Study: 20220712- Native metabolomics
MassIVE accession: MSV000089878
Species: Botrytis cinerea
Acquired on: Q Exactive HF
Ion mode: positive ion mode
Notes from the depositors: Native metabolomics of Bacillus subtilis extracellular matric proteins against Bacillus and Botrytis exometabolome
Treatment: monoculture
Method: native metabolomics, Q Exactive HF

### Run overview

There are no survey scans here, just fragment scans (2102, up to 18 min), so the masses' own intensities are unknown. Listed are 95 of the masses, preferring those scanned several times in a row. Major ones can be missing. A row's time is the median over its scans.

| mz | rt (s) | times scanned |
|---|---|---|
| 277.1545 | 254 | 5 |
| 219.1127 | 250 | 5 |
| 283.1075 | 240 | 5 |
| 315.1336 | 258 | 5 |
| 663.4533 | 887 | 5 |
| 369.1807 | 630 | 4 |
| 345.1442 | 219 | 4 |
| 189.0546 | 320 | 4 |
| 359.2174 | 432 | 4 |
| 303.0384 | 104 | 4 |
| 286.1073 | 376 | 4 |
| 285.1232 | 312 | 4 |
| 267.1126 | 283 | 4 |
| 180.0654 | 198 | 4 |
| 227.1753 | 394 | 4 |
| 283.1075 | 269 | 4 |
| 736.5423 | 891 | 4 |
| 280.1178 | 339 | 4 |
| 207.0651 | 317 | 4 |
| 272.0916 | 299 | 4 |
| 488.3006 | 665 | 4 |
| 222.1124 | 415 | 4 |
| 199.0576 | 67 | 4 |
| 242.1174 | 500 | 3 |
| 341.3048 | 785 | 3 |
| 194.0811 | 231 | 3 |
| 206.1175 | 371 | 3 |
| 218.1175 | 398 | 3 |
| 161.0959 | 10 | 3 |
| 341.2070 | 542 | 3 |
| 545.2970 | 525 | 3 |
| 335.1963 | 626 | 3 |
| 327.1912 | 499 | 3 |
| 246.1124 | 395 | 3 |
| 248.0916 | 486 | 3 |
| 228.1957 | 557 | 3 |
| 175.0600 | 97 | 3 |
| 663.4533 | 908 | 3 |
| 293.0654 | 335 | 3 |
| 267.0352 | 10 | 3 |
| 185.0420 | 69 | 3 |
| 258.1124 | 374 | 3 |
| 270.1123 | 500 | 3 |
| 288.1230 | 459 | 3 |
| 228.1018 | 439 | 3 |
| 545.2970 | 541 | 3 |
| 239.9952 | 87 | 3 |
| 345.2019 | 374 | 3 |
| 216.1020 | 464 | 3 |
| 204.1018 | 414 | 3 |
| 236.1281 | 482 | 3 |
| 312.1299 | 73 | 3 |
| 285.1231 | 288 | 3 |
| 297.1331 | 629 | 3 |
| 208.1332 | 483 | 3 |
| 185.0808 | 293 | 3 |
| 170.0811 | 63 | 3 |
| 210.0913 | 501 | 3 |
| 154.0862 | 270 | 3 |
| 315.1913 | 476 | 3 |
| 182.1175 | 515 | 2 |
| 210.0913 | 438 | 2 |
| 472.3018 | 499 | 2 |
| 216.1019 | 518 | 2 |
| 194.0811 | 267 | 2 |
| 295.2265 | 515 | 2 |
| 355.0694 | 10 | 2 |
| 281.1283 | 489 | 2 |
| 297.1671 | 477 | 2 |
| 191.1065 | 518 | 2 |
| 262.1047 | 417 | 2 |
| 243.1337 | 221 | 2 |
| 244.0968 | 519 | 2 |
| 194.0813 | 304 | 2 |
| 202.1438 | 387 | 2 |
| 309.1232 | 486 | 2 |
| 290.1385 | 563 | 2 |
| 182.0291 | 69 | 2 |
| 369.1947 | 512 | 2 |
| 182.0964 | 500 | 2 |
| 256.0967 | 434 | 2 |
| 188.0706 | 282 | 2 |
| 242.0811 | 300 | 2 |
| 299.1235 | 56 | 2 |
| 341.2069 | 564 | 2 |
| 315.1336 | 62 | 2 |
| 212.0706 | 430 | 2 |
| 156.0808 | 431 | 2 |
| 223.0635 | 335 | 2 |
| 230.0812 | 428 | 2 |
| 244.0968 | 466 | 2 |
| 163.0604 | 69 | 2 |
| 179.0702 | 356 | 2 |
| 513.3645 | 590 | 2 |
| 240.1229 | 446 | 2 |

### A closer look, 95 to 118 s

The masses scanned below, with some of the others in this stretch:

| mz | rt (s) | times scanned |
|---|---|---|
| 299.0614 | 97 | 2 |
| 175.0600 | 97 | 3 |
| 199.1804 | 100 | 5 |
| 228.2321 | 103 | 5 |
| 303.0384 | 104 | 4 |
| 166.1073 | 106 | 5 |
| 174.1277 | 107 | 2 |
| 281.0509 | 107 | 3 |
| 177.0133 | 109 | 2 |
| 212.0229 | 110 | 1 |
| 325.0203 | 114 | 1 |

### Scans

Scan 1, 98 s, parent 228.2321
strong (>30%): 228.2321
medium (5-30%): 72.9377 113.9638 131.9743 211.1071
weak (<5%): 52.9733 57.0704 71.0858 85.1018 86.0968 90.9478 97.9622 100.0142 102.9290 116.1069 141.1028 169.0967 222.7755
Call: Ion formula probably C14H30NO+. The call may need more than this one scan.

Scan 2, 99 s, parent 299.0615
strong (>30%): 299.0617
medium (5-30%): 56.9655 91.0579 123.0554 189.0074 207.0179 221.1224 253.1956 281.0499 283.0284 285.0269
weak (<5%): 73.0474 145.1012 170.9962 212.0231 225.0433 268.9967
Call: No formula scored well. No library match.

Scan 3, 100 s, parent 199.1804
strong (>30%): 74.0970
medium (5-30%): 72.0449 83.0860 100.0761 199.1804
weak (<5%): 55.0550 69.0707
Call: Likely formula C11H22N2O ([M+H]+, ion C11H23N2O+). Estimated probability 0.96.
Peak formulas, by exact mass:
  72.0449: C3H6NO+
  74.0970: C4H12N+
  83.0860: C6H11+
  100.0761: C5H10NO+ (loss of C6H13N)
  199.1804: precursor
Structure candidates for C11H22N2O [M+H]+, most likely first:
  3-cyclohexyl-1,1-diethylurea, CCN(CC)C(=O)NC1CCCCC1: 0.20
  not listed: 0.80

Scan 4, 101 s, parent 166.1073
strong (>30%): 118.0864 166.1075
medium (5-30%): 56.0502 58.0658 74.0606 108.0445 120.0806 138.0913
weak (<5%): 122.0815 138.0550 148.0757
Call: Tentatively 2-hydroxy-N,N-bis(2-hydroxyethyl)ethanamine oxide, [O-][N+](CCO)(CCO)CCO (C6H15NO4, [M+H]+). Estimated probability 0.62.
Peak formulas, by exact mass:
  56.0502: C3H6N+
  58.0658: C3H8N+
  74.0606: C3H8NO+ (loss of C3H8O3)
  118.0864: C5H12NO2+ (loss of CH4O2)
  122.0815: C4H12NO3+ (loss of C2H4O)
  166.1075: precursor
Structure candidates for C6H15NO4 [M+H]+, most likely first:
  2-hydroxy-N,N-bis(2-hydroxyethyl)ethanamine oxide, [O-][N+](CCO)(CCO)CCO: 0.62
  not listed: 0.38

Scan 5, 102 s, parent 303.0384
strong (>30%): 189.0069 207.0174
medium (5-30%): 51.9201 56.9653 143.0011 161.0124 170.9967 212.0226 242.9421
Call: Likely metal adduct ion. Estimated probability 0.65.

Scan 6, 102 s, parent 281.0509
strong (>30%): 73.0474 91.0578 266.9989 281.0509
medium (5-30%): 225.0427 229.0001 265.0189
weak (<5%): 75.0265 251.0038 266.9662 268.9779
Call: Likely siloxane background ion. Estimated probability 0.95.

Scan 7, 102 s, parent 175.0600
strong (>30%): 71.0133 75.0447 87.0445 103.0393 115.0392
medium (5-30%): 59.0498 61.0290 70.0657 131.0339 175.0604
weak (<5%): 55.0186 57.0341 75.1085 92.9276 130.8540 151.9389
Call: The ion is C7H11O5+. Estimated probability 0.99.
Peak formulas, by exact mass:
  55.0186: C3H3O+
  57.0341: C3H5O+
  59.0498: C3H7O+
  61.0290: C2H5O2+
  71.0133: C3H3O2+
  75.0447: C3H7O2+
  87.0445: C4H7O2+ (loss of C3H4O3)
  103.0393: C4H7O3+ (loss of C3H4O2)
  115.0392: C5H7O3+ (loss of C2H4O2)
  131.0339: C5H7O4+ (loss of C2H4O)
  175.0604: precursor

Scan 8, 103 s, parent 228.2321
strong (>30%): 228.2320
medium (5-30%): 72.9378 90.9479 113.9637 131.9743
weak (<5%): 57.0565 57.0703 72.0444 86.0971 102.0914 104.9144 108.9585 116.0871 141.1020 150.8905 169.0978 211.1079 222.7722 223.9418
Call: Small ions: 102.0914 C5H12NO+, 72.0444 C3H6NO+, 57.0703 C4H9+. No formula scored well. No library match.

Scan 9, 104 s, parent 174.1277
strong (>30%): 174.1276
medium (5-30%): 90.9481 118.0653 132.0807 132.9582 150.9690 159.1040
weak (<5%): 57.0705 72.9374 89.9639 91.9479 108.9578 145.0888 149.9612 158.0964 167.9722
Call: Tentatively 2,2,4-Trimethyl-1,2-dihydroquinoline, CC1=CC(C)(C)Nc2ccccc21 (C12H15N, [M+H]+).

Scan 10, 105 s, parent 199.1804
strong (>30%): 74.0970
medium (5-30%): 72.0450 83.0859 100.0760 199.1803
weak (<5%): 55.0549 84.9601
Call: Likely formula C11H22N2O ([M+H]+, ion C11H23N2O+). Estimated probability 0.96.
Peak formulas, by exact mass:
  72.0450: C3H6NO+
  74.0970: C4H12N+
  83.0859: C6H11+
  100.0760: C5H10NO+ (loss of C6H13N)
  199.1803: precursor
Structure candidates for C11H22N2O [M+H]+, most likely first:
  3-cyclohexyl-1,1-diethylurea, CCN(CC)C(=O)NC1CCCCC1: 0.20
  not listed: 0.80

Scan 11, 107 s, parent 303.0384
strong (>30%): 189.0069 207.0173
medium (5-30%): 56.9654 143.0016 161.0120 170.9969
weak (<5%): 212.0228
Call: Likely metal adduct ion. Estimated probability 0.65.

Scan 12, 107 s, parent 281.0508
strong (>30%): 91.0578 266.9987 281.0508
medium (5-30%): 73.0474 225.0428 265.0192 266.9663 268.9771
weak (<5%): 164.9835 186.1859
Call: Likely siloxane background ion. Estimated probability 0.95.

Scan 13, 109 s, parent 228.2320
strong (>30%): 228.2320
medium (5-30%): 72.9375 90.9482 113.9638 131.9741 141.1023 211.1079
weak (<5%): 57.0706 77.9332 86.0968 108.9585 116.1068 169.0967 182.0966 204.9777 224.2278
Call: Ion formula probably C14H30NO+. The call may need more than this one scan.

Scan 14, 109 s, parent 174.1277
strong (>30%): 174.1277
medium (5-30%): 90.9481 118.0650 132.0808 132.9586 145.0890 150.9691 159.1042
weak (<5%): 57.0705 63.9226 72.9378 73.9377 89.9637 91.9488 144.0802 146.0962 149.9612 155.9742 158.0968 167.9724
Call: Tentatively 2,2,4-Trimethyl-1,2-dihydroquinoline, CC1=CC(C)(C)Nc2ccccc21 (C12H15N, [M+H]+).

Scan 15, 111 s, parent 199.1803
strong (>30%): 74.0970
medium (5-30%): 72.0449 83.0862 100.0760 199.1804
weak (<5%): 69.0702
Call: Likely formula C11H22N2O ([M+H]+, ion C11H23N2O+). Estimated probability 0.96.
Peak formulas, by exact mass:
  72.0449: C3H6NO+
  74.0970: C4H12N+
  83.0862: C6H11+
  100.0760: C5H10NO+ (loss of C6H13N)
  199.1804: precursor
Structure candidates for C11H22N2O [M+H]+, most likely first:
  3-cyclohexyl-1,1-diethylurea, CCN(CC)C(=O)NC1CCCCC1: 0.20
  not listed: 0.80

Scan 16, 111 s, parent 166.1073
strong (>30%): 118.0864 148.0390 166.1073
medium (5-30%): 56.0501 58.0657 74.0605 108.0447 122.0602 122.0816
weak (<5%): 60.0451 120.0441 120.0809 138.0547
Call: Tentatively 2-hydroxy-N,N-bis(2-hydroxyethyl)ethanamine oxide, [O-][N+](CCO)(CCO)CCO (C6H15NO4, [M+H]+). Estimated probability 0.60. Class: Organonitrogen compounds.
Peak formulas, by exact mass:
  56.0501: C3H6N+
  58.0657: C3H8N+
  74.0605: C3H8NO+ (loss of C3H8O3)
  118.0864: C5H12NO2+ (loss of CH4O2)
  122.0816: C4H12NO3+ (loss of C2H4O)
  166.1073: precursor
Structure candidates for C6H15NO4 [M+H]+, most likely first:
  2-hydroxy-N,N-bis(2-hydroxyethyl)ethanamine oxide, [O-][N+](CCO)(CCO)CCO: 0.60
  not listed: 0.40

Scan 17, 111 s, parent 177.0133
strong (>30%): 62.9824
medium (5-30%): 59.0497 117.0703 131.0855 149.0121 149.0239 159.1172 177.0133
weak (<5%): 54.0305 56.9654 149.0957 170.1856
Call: No formula scored well. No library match.

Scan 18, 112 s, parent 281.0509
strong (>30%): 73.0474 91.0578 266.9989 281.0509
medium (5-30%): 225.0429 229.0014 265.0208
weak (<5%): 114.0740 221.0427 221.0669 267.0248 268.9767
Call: Likely siloxane background ion. Estimated probability 0.95.

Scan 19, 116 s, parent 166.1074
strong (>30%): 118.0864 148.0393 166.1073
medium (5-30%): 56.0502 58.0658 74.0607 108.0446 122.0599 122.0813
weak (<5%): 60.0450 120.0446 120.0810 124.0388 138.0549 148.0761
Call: Ion formula probably C6H16NO4+. The call may need more than this one scan. Estimated probability 0.84.
Peak formulas, by exact mass:
  56.0502: C3H6N+
  58.0658: C3H8N+
  74.0607: C3H8NO+ (loss of C3H8O3)
  118.0864: C5H12NO2+ (loss of CH4O2)
  122.0813: C4H12NO3+ (loss of C2H4O)
  166.1073: precursor
Structure candidates for C6H15NO4 [M+H]+, most likely first:
  2-hydroxy-N,N-bis(2-hydroxyethyl)ethanamine oxide, [O-][N+](CCO)(CCO)CCO: 0.44
  not listed: 0.56

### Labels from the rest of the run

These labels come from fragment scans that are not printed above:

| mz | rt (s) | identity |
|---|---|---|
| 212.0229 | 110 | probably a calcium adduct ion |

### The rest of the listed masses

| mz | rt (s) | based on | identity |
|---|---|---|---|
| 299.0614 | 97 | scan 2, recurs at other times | unassigned (perhaps background, or a peak's tail) |
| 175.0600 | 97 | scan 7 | C7H11O5+ |
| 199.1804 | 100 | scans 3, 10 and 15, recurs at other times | probably C11H22N2O [M+H]+ (perhaps background, or a peak's tail) |
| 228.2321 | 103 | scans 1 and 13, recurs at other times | tentatively C14H30NO+ (perhaps background, or a peak's tail) |
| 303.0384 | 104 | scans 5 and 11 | probably a metal adduct ion |
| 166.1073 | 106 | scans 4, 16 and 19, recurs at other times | tentatively 2-hydroxy-N,N-bis(2-hydroxyethyl)ethanamine oxide, C6H15NO4 [M+H]+, usually a lab contaminant (perhaps background, or a peak's tail) |
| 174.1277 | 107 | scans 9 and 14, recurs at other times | tentatively 2,2,4-Trimethyl-1,2-dihydroquinoline, C12H15N [M+H]+, usually a lab contaminant (perhaps background, or a peak's tail) |
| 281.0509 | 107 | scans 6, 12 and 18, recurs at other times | probably a siloxane background ion (perhaps background, or a peak's tail) |
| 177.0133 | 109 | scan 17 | unassigned |
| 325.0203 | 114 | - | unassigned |